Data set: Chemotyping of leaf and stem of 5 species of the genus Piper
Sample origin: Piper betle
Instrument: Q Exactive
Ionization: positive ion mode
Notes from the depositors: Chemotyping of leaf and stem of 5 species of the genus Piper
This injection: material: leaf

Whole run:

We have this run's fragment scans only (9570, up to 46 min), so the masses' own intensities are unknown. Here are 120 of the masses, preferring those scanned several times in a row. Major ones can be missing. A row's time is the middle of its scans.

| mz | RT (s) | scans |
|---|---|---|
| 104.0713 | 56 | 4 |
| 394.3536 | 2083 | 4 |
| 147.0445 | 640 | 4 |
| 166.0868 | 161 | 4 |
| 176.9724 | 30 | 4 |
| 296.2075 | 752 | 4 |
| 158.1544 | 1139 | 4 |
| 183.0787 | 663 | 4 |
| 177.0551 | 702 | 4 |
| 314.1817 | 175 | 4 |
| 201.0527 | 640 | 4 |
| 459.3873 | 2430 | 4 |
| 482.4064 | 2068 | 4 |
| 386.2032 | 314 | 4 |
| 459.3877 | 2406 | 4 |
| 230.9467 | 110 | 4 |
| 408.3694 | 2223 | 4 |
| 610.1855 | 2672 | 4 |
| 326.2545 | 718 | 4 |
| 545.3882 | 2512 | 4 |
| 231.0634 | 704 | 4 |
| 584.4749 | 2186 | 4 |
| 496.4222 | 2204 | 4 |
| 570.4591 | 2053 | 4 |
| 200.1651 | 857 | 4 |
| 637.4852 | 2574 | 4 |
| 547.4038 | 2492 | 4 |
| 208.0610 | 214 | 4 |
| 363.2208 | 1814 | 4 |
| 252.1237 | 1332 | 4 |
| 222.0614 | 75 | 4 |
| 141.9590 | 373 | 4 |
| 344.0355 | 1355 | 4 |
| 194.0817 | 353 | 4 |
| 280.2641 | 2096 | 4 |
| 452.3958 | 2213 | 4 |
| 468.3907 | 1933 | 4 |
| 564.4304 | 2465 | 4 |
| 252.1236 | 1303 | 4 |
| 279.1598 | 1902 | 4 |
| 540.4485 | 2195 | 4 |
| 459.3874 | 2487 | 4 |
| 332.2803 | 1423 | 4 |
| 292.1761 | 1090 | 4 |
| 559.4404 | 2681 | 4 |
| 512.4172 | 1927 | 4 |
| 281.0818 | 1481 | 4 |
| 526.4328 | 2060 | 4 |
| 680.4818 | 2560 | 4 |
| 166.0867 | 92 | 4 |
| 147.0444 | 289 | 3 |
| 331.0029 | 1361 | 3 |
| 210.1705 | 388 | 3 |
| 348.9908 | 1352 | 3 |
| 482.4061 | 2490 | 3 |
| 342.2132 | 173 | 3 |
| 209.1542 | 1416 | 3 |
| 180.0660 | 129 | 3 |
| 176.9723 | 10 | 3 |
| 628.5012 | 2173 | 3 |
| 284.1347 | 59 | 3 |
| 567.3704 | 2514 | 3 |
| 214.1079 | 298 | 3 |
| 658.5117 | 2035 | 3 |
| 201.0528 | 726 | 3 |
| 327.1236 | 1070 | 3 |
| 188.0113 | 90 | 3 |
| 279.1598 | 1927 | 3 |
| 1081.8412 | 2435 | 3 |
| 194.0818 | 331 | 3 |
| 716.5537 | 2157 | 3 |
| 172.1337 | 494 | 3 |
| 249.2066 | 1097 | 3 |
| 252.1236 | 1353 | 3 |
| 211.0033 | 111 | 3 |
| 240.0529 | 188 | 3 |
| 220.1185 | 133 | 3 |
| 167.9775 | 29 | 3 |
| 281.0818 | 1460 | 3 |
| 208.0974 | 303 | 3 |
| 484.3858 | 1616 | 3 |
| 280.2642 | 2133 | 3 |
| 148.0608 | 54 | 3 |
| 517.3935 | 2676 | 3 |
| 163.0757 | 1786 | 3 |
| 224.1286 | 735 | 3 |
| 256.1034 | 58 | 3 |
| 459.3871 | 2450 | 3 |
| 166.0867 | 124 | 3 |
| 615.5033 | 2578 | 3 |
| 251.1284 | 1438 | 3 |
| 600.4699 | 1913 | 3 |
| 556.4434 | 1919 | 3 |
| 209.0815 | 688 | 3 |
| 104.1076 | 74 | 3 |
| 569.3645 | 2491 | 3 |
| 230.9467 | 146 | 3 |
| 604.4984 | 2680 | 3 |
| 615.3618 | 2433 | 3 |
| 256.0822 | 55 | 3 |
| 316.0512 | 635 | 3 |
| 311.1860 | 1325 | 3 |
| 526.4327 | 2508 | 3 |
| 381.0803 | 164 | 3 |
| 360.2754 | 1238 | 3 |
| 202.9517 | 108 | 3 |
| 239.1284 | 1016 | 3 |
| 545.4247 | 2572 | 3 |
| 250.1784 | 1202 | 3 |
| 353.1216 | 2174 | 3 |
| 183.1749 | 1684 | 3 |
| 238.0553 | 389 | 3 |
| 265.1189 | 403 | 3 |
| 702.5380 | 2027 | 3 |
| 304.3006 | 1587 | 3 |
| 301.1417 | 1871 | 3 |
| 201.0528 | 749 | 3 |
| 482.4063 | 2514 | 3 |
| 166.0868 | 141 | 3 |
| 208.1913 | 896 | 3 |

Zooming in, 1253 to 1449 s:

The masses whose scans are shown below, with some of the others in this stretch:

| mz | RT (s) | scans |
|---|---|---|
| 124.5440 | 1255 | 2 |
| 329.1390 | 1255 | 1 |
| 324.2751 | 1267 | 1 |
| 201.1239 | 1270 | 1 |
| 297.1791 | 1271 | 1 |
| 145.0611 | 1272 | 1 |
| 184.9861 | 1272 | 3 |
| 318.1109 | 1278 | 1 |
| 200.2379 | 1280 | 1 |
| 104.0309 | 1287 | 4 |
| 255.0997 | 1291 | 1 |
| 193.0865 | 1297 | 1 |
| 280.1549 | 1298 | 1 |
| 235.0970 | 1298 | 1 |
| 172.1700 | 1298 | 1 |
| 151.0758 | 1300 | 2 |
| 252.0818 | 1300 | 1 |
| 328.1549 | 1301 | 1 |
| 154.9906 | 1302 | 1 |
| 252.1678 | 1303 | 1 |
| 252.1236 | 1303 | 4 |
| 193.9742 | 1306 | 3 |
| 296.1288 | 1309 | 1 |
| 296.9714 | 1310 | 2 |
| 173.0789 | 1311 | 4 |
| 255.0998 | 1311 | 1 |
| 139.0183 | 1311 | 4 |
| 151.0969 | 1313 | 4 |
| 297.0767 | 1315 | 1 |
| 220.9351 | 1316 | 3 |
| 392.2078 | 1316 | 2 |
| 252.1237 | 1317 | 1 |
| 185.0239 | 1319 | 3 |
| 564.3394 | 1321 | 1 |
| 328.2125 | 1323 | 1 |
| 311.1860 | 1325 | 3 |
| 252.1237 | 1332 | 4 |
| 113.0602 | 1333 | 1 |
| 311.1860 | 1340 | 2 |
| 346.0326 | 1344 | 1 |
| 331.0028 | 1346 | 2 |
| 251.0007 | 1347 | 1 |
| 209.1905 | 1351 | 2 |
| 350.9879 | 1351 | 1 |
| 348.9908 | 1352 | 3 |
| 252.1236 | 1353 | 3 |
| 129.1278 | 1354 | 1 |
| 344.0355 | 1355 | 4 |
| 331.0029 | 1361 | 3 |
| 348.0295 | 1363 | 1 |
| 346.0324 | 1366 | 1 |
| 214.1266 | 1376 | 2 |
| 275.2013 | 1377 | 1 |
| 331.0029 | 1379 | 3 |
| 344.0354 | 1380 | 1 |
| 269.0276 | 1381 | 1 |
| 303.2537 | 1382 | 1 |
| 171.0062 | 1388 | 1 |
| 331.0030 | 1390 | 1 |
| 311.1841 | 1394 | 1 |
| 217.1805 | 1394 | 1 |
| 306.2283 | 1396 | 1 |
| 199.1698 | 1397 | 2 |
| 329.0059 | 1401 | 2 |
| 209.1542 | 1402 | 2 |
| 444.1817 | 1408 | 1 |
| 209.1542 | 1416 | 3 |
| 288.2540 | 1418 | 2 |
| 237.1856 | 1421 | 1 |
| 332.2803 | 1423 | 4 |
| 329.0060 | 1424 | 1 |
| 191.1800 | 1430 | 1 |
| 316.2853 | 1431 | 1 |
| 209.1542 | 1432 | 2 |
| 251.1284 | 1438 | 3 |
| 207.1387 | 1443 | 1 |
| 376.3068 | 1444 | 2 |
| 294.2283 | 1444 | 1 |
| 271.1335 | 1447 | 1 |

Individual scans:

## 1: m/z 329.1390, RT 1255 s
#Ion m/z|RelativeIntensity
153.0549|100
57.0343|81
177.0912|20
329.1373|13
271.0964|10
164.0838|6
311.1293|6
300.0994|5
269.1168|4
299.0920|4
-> Composition C19H21O5+; not identified further.
Fragment ions: 57.0343 C3H5O+; 153.0549 C8H9O3+; 177.0912 C11H13O2+; 271.0964 C16H15O4+ loss of C3H6O; 299.0920 C17H15O5+ loss of C2H6; 311.1293 C19H19O4+ loss of H2O; 329.1373 precursor

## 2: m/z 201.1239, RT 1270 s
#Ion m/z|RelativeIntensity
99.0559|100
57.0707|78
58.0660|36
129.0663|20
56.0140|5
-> Composition C9H17N2O3+; not identified further.
Fragment ions: 56.0140 C2H2NO+; 57.0707 C4H9+; 58.0660 C3H8N+; 99.0559 C4H7N2O+; 129.0663 C5H9N2O2+ loss of C4H8O

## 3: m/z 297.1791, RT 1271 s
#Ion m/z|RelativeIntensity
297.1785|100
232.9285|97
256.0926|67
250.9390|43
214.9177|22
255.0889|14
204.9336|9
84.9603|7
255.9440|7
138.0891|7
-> Reads as inorganic or metal-containing ion.

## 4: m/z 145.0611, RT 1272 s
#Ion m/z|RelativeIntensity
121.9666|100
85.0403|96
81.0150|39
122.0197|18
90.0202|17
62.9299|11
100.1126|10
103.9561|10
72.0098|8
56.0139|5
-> Mass differences fit C2H4O2 to 85.0403.

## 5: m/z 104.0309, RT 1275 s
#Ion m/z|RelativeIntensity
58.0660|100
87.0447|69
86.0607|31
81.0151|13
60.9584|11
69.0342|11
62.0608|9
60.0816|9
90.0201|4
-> No confident match or formula.

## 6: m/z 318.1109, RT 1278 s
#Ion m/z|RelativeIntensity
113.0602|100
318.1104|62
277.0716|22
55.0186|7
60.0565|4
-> By mass alone: 113.0602 C6H9O2+. Ranked ion formulas (unconfirmed): C14H21ClNO5+ 0.20.

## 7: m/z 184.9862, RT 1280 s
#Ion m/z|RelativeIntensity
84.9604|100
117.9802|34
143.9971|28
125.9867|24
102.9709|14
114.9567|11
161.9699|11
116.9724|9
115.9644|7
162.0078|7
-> Reads as inorganic or metal-containing ion.

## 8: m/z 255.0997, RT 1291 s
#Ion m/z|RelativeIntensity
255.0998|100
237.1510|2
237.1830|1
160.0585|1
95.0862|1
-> Composition C14H16NaO3+; not identified further. This ion alone may not settle the call.

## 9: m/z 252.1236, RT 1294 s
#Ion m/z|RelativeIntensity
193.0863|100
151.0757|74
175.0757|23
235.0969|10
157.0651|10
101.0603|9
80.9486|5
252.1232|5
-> Composition C13H18NO4+; not identified further.
Fragment ions: 101.0603 C5H9O2+; 151.0757 C9H11O2+; 157.0651 C11H9O+; 175.0757 C11H11O2+ loss of C2H7NO2; 193.0863 C11H13O3+ loss of C2H5NO; 235.0969 C13H15O4+ loss of NH3; 252.1232 precursor

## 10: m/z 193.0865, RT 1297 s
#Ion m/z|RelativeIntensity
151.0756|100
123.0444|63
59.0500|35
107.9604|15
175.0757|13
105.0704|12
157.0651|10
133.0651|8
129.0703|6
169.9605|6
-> Composition C11H13O3+; not identified further. Class: Phenol esters.
Fragment ions: 59.0500 C3H7O+; 105.0704 C8H9+ loss of C3H4O3; 123.0444 C7H7O2+ loss of C4H6O; 129.0703 C10H9+ loss of CH2O2 + H2O; 133.0651 C9H9O+ loss of C2H4O2; 151.0756 C9H11O2+ loss of C2H2O; 157.0651 C11H9O+ loss of 2 H2O; 175.0757 C11H11O2+ loss of H2O

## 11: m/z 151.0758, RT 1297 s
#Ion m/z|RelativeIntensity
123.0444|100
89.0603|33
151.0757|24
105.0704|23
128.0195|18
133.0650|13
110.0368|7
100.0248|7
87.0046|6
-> Composition C9H11O2+; not identified further.
Fragment ions: 105.0704 C8H9+ loss of CH2O2; 123.0444 C7H7O2+ loss of C2H4; 133.0650 C9H9O+ loss of H2O; 151.0757 precursor

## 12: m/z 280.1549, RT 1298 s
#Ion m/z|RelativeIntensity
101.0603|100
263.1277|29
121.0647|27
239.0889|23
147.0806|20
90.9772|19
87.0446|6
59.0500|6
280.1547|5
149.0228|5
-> Composition C15H22NO4+; not identified further.
Fragment ions: 59.0500 C3H7O+; 87.0446 C4H7O2+; 101.0603 C5H9O2+; 121.0647 C8H9O+; 147.0806 C10H11O+; 149.0228 C8H5O3+; 263.1277 C15H19O4+ loss of NH3; 280.1547 precursor

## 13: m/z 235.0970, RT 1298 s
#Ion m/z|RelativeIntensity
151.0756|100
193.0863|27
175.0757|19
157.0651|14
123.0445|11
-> Composition C13H15O4+; not identified further.
Fragment ions: 123.0445 C7H7O2+; 151.0756 C9H11O2+ loss of C4H4O2; 157.0651 C11H9O+ loss of C2H6O3; 175.0757 C11H11O2+ loss of C2H4O2; 193.0863 C11H13O3+ loss of C2H2O

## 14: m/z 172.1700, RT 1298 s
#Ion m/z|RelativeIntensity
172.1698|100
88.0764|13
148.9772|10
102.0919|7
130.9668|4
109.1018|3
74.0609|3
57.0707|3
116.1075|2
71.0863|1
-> Ion C10H22NO+, likely [M+H]+ of C10H21NO; structure open.
Fragment ions: 57.0707 C4H9+; 71.0863 C5H11+; 74.0609 C3H8NO+ loss of C7H14; 88.0764 C4H10NO+ loss of C6H12; 102.0919 C5H12NO+ loss of C5H10; 109.1018 C8H13+; 116.1075 C6H14NO+ loss of C4H8; 172.1698 precursor
Possible structures for C10H21NO [M+H]+ (probability): 0.12 Decanamide, CCCCCCCCCC(N)=O; 0.07 N,N-Dimethyloctanamide, CCCCCCCC(=O)N(C)C; 0.81 none of these

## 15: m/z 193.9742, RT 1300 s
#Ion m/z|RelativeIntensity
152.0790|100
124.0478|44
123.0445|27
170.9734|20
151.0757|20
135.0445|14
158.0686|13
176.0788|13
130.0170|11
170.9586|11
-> Unassigned.

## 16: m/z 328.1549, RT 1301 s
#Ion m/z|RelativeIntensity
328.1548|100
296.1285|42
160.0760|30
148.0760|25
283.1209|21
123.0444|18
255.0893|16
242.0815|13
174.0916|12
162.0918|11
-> Ion C19H22NO4+, likely [M+H]+ of C19H21NO4; structure open.
Fragment ions: 123.0444 C7H7O2+; 148.0760 C9H10NO+; 160.0760 C10H10NO+; 162.0918 C10H12NO+; 174.0916 C11H12NO+; 242.0815 C14H12NO3+ loss of C5H10O; 255.0893 C15H13NO3+•; 283.1209 C17H17NO3+•; 296.1285 C18H18NO3+ loss of CH4O; 328.1548 precursor

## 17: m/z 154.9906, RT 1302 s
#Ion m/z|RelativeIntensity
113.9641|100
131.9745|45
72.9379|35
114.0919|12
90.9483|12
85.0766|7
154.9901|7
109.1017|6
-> Reads as iron adduct ion (FeC4H7N2O+).

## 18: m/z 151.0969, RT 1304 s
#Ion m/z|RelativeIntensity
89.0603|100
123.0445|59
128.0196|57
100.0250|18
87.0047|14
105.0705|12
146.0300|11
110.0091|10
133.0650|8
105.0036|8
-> [M+H]+ of C6H14O4, probably Triethylene glycol, OCCOCCOCCO. Some main peaks are unassigned, so the spectrum may be mixed.

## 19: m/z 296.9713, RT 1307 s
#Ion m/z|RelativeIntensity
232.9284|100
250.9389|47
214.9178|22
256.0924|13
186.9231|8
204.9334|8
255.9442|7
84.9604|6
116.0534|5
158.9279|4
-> Reads as inorganic or metal-containing ion.

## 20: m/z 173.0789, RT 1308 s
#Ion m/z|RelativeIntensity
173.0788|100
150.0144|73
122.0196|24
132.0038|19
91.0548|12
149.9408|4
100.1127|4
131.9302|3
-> Composition C6H14NaO4+; not identified further. This ion alone may not settle the call. Some main peaks are unassigned, so the spectrum may be mixed.

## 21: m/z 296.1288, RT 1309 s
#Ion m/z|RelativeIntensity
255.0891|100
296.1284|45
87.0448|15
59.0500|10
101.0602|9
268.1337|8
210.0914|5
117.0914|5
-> Ion C18H18NO3+, likely [M+H]+ of C18H17NO3; structure open.
Fragment ions: 59.0500 C3H7O+; 87.0448 C4H7O2+; 101.0602 C5H9O2+; 210.0914 C14H12NO+ loss of C4H6O2; 255.0891 C15H13NO3+•; 268.1337 C17H18NO2+ loss of CO; 296.1284 precursor

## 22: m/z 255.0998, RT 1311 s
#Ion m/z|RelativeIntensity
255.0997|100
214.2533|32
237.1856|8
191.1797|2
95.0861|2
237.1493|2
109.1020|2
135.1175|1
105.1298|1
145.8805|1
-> Composition C14H16NaO3+; not identified further. This ion alone may not settle the call.

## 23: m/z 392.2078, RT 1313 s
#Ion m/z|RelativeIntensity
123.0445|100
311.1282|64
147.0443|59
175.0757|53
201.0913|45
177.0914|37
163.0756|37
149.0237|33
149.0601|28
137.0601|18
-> Ion C21H30NO6+, likely [M+NH4]+ of C21H26O6; structure open.
Fragment ions: 123.0445 C7H7O2+; 137.0601 C8H9O2+; 147.0443 C9H7O2+; 149.0237 C8H5O3+; 149.0601 C9H9O2+; 163.0756 C10H11O2+; 175.0757 C11H11O2+; 177.0914 C11H13O2+; 201.0913 C13H13O2+; 311.1282 C19H19O4+

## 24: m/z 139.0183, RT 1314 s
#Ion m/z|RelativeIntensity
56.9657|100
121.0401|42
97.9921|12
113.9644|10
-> Reads as calcium adduct ion (CaC4H7N2O+).

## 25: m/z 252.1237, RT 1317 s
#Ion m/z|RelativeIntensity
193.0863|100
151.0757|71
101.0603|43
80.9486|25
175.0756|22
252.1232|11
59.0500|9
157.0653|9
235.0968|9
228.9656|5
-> Composition C13H18NO4+; not identified further.
Fragment ions: 59.0500 C3H7O+; 101.0603 C5H9O2+; 151.0757 C9H11O2+; 157.0653 C11H9O+; 175.0756 C11H11O2+ loss of C2H7NO2; 193.0863 C11H13O3+ loss of C2H5NO; 235.0968 C13H15O4+ loss of NH3; 252.1232 precursor

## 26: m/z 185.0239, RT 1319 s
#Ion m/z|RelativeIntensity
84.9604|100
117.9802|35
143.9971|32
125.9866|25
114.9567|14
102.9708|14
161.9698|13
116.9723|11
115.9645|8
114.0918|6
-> Reads as inorganic or metal-containing ion.

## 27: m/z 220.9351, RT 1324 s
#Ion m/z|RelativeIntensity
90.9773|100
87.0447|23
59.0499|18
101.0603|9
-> No confident match or formula.

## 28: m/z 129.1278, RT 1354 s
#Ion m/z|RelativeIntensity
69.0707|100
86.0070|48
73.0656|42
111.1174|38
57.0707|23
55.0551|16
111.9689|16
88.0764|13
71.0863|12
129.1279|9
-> Composition C8H17O+; not identified further.
Fragment ions: 55.0551 C4H7+ loss of C4H10O; 57.0707 C4H9+ loss of C4H8O; 69.0707 C5H9+ loss of C3H8O; 71.0863 C5H11+ loss of C3H6O; 73.0656 C4H9O+ loss of C4H8; 111.1174 C8H15+ loss of H2O; 129.1279 precursor

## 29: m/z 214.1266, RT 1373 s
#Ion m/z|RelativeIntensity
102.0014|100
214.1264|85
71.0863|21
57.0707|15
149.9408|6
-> Best structure, with high confidence: Octhilinone, CCCCCCCCn1sccc1=O (C11H19NOS, [M+H]+).
Fragment ions: 57.0707 C4H9+ (*CCCC); 71.0863 C5H11+ (*CCCCC); 102.0014 C3H4NOS+; 214.1264 precursor
Possible structures for C11H19NOS [M+H]+ (probability): 0.97 Octhilinone, CCCCCCCCn1sccc1=O; 0.03 none of these

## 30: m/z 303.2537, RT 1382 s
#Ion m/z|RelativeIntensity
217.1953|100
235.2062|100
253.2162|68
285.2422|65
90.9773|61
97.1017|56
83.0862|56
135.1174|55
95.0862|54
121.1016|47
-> Ion C17H35O4+, likely [M+H]+ of C17H34O4; structure open. Class: Fatty Acyls.
Fragment ions: 83.0862 C6H11+; 95.0862 C7H11+; 97.1017 C7H13+; 121.1016 C9H13+; 135.1174 C10H15+; 217.1953 C16H25+; 235.2062 C16H27O+; 253.2162 C16H29O2+; 285.2422 C17H33O3+ loss of H2O
Possible structures for C17H34O4 [M+H]+ (probability): 0.28 methyl 10,16-dihydroxyhexadecanoate, COC(=O)CCCCCCCCC(O)CCCCCCO; 0.14 methyl 9,16-dihydroxyhexadecanoate, COC(=O)CCCCCCCC(O)CCCCCCCO; 0.04 methyl 7,16-dihydroxyhexadecanoate, COC(=O)CCCCCC(O)CCCCCCCCCO; 0.03 methyl 8,16-dihydroxyhexadecanoate, COC(=O)CCCCCCC(O)CCCCCCCCO; 0.51 none of these

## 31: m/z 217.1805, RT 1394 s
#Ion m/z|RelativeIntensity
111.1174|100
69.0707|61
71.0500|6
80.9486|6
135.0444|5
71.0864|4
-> Ion C12H25O3+, likely [M+H]+ of C12H24O3; structure open.
Fragment ions: 69.0707 C5H9+; 71.0500 C4H7O+; 71.0864 C5H11+; 111.1174 C8H15+
Possible structures for C12H24O3 [M+H]+ (probability): 0.15 CC(C)C(=O)OCC(C)(C)C(O)C(C)C; 0.04 3-hydroxy-2,4,4-trimethylpentyl 2-methylpropanoate, CC(C)C(=O)OCC(C)C(O)C(C)(C)C; 0.81 none of these

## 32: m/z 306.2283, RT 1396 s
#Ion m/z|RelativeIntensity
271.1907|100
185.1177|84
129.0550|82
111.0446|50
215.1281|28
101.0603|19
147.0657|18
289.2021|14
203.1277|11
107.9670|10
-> Composition C15H32NO5+; not identified further.
Fragment ions: 101.0603 C5H9O2+; 111.0446 C6H7O2+; 129.0550 C6H9O3+; 147.0657 C6H11O4+; 203.1277 C10H19O4+; 271.1907 C15H27O4+ loss of H2O + NH3; 289.2021 C15H29O5+ loss of NH3

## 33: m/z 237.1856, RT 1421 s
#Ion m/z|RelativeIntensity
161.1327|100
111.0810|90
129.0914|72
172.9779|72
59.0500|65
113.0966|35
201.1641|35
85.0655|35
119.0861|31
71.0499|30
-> Composition C15H25O2+; not identified further.
Fragment ions: 59.0500 C3H7O+; 71.0499 C4H7O+; 85.0655 C5H9O+; 111.0810 C7H11O+; 113.0966 C7H13O+; 119.0861 C9H11+; 129.0914 C7H13O2+; 161.1327 C12H17+ loss of C3H8O2; 201.1641 C15H21+ loss of 2 H2O

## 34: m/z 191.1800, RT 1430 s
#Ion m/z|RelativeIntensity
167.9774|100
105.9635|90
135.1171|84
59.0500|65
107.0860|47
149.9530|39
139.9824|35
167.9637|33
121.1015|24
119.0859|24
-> Best ion formula, uncertain: C14H23+. May be an in-source fragment. Some main peaks are unassigned, so the spectrum may be mixed.

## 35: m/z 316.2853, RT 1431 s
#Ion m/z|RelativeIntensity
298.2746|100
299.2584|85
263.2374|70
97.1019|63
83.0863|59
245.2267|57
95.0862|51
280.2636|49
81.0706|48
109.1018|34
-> Composition C18H38NO3+; not identified further.
Fragment ions: 81.0706 C6H9+; 83.0863 C6H11+; 95.0862 C7H11+; 97.1019 C7H13+; 109.1018 C8H13+; 245.2267 C18H29+; 263.2374 C18H31O+ loss of 2 H2O + NH3; 280.2636 C18H34NO+ loss of 2 H2O; 298.2746 C18H36NO2+ loss of H2O; 299.2584 C18H35O3+ loss of NH3

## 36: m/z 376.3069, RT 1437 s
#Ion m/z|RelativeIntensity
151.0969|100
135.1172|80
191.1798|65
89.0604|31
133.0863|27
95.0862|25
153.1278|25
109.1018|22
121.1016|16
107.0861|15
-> Ion C20H42NO5+, likely [M+NH4]+ of C20H38O5; structure open.
Fragment ions: 95.0862 C7H11+; 107.0861 C8H11+; 109.1018 C8H13+; 121.1016 C9H13+; 135.1172 C10H15+; 151.0969 C6H15O4+; 153.1278 C10H17O+; 191.1798 C14H23+

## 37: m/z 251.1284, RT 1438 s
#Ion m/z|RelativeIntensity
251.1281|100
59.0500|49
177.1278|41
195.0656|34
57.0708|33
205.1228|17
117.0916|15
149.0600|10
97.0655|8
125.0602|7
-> Ion C14H19O4+, likely [M+H]+ of C14H18O4; structure open.
Fragment ions: 57.0708 C4H9+; 59.0500 C3H7O+; 97.0655 C6H9O+; 117.0916 C6H13O2+; 125.0602 C7H9O2+; 149.0600 C9H9O2+; 177.1278 C12H17O+ loss of C2H2O3; 195.0656 C10H11O4+ loss of C4H8; 205.1228 C13H17O2+ loss of CH2O2; 251.1281 precursor
Possible structures for C14H18O4 [M+H]+ (probability): 0.23 3,6-ditert-butylfuro[3,2-b]furan-2,5-dione, CC(C)(C)C1=C2OC(=O)C(C(C)(C)C)=C2OC1=O; 0.09 1,4-ditert-butylfuro[3,4-c]furan-3,6-dione, CC(C)(C)C1=C2C(=O)OC(C(C)(C)C)=C2C(=O)O1; 0.68 none of these

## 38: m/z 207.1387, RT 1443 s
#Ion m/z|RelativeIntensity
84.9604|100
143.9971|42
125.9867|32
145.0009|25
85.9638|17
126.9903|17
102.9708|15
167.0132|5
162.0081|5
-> Best ion formula, uncertain: C13H19O2+. This spectrum alone may not be enough to confirm it. Some main peaks are unassigned, so the spectrum may be mixed.

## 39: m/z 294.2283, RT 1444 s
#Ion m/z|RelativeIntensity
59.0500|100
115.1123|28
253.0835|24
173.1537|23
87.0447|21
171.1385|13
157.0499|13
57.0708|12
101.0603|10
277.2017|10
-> Ion C14H32NO5+, likely [M+NH4]+ of C14H28O5; structure open.
Fragment ions: 57.0708 C4H9+; 59.0500 C3H7O+; 87.0447 C4H7O2+; 101.0603 C5H9O2+; 115.1123 C7H15O+; 173.1537 C10H21O2+; 277.2017 C14H29O5+ loss of NH3

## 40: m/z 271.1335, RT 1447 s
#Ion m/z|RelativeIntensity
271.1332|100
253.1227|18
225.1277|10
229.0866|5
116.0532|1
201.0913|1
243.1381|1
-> Ion C17H19O3+, likely [M+H]+ of C17H18O3; structure open.
Fragment ions: 201.0913 C13H13O2+ loss of C4H6O; 225.1277 C16H17O+ loss of CH2O2; 229.0866 C14H13O3+ loss of C3H6; 243.1381 C16H19O2+ loss of CO; 253.1227 C17H17O2+ loss of H2O; 271.1332 precursor
Possible structures for C17H18O3 [M+H]+ (probability): 0.09 Neocryptotanshinone II, CC1=C(O)C(=O)c2c(ccc3c2CCCC3(C)C)C1=O; 0.06 CC1=C(O)C(=O)c2ccc3c(c2C1=O)CCCC3(C)C; 0.85 none of these

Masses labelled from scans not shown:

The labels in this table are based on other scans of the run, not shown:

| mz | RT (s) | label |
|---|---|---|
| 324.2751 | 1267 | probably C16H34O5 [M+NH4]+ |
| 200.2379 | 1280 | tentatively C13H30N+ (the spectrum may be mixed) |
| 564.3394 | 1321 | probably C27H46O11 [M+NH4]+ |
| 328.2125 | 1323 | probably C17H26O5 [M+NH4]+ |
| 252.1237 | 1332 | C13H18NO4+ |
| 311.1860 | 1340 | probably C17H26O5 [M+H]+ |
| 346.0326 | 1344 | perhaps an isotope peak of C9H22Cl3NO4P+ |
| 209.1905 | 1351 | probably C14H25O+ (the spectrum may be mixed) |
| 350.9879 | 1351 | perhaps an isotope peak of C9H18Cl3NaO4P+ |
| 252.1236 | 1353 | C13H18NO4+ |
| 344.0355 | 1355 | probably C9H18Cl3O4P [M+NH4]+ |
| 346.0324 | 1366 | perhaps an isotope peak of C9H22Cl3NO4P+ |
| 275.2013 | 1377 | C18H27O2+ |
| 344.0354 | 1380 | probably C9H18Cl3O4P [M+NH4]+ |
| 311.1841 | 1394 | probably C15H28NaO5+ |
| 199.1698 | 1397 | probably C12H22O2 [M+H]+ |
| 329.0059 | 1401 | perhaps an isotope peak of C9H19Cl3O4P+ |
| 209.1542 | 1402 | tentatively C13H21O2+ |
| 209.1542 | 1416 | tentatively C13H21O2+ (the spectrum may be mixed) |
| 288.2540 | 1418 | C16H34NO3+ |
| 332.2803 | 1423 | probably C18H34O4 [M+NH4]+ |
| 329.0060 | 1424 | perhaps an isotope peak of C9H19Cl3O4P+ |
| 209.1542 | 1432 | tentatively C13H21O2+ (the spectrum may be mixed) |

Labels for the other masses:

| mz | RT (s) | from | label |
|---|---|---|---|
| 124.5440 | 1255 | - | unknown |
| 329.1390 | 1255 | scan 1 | C19H21O5+ |
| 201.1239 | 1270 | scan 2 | C9H17N2O3+ |
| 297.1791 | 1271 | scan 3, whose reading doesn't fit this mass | unknown |
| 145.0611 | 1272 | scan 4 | unknown |
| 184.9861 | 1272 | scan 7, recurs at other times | probably an inorganic or metal-containing ion (perhaps background, or a peak's tail) |
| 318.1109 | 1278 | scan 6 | unknown |
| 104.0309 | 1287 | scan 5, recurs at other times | unknown (perhaps background, or a peak's tail) |
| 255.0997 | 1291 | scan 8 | probably C14H16NaO3+ |
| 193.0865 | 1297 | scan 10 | C11H13O3+ |
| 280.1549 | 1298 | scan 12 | C15H22NO4+ |
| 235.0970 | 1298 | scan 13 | C13H15O4+ |
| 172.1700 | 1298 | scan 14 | probably C10H21NO [M+H]+ |
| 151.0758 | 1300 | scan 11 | C9H11O2+ |
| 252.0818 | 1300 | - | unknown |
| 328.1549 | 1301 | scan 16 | probably C19H21NO4 [M+H]+ |
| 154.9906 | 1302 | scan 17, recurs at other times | probably an iron adduct ion (perhaps background, or a peak's tail) |
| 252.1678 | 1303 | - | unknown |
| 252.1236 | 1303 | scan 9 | C13H18NO4+ |
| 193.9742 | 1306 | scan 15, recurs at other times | unknown (perhaps background, or a peak's tail) |
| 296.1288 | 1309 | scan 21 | probably C18H17NO3 [M+H]+ |
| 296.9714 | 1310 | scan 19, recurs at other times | probably an inorganic or metal-containing ion (perhaps background, or a peak's tail) |
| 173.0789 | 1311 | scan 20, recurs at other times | probably C6H14NaO4+ (the spectrum may be mixed) (perhaps background, or a peak's tail) |
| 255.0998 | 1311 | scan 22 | probably C14H16NaO3+ |
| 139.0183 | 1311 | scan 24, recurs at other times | probably a calcium adduct ion (perhaps background, or a peak's tail) |
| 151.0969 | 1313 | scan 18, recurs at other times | likely Triethylene glycol, C6H14O4 [M+H]+ (the spectrum may be mixed), usually a lab contaminant (perhaps background, or a peak's tail) |
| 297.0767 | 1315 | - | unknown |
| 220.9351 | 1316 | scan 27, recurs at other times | unknown (perhaps background, or a peak's tail) |
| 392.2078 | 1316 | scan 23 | probably C21H26O6 [M+NH4]+ |
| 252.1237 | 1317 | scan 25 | C13H18NO4+ |
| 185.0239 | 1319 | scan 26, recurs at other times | probably an inorganic or metal-containing ion (perhaps background, or a peak's tail) |
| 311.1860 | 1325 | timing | probably [M+H]+ of the molecule that gives 328.2125 (C17H26O5) |
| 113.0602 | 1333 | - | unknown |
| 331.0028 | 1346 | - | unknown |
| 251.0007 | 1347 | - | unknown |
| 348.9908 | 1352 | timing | probably [M+Na]+ of the molecule that gives 344.0355 (C9H18Cl3O4P) |
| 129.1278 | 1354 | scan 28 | C8H17O+ |
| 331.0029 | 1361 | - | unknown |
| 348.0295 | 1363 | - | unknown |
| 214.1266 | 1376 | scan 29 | Octhilinone, C11H19NOS [M+H]+, usually a lab contaminant |
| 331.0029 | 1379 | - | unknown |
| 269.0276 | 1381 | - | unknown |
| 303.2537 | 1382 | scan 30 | probably C17H34O4 [M+H]+ |
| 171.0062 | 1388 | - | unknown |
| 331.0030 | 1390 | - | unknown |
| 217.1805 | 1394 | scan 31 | probably C12H24O3 [M+H]+ |
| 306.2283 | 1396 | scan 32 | C15H32NO5+ |
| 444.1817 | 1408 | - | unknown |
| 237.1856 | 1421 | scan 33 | C15H25O2+ |
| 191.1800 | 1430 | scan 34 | tentatively C14H23+ (the spectrum may be mixed) |
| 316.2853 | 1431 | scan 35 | C18H38NO3+ |
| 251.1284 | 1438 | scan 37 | probably C14H18O4 [M+H]+ |
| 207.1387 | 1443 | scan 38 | tentatively C13H19O2+ (the spectrum may be mixed) |
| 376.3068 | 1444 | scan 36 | probably C20H38O5 [M+NH4]+ |
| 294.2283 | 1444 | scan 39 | probably C14H28O5 [M+NH4]+ |
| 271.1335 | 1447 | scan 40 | probably C17H18O3 [M+H]+ |

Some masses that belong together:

- At 1323 s, 2 masses probably come from one molecule, C17H26O5: 328.2125 [M+NH4]+ and 311.1860 [M+H]+.
- At 1355 s, 2 masses probably come from one molecule, C9H18Cl3O4P: 344.0355 [M+NH4]+ and 348.9908 [M+Na]+.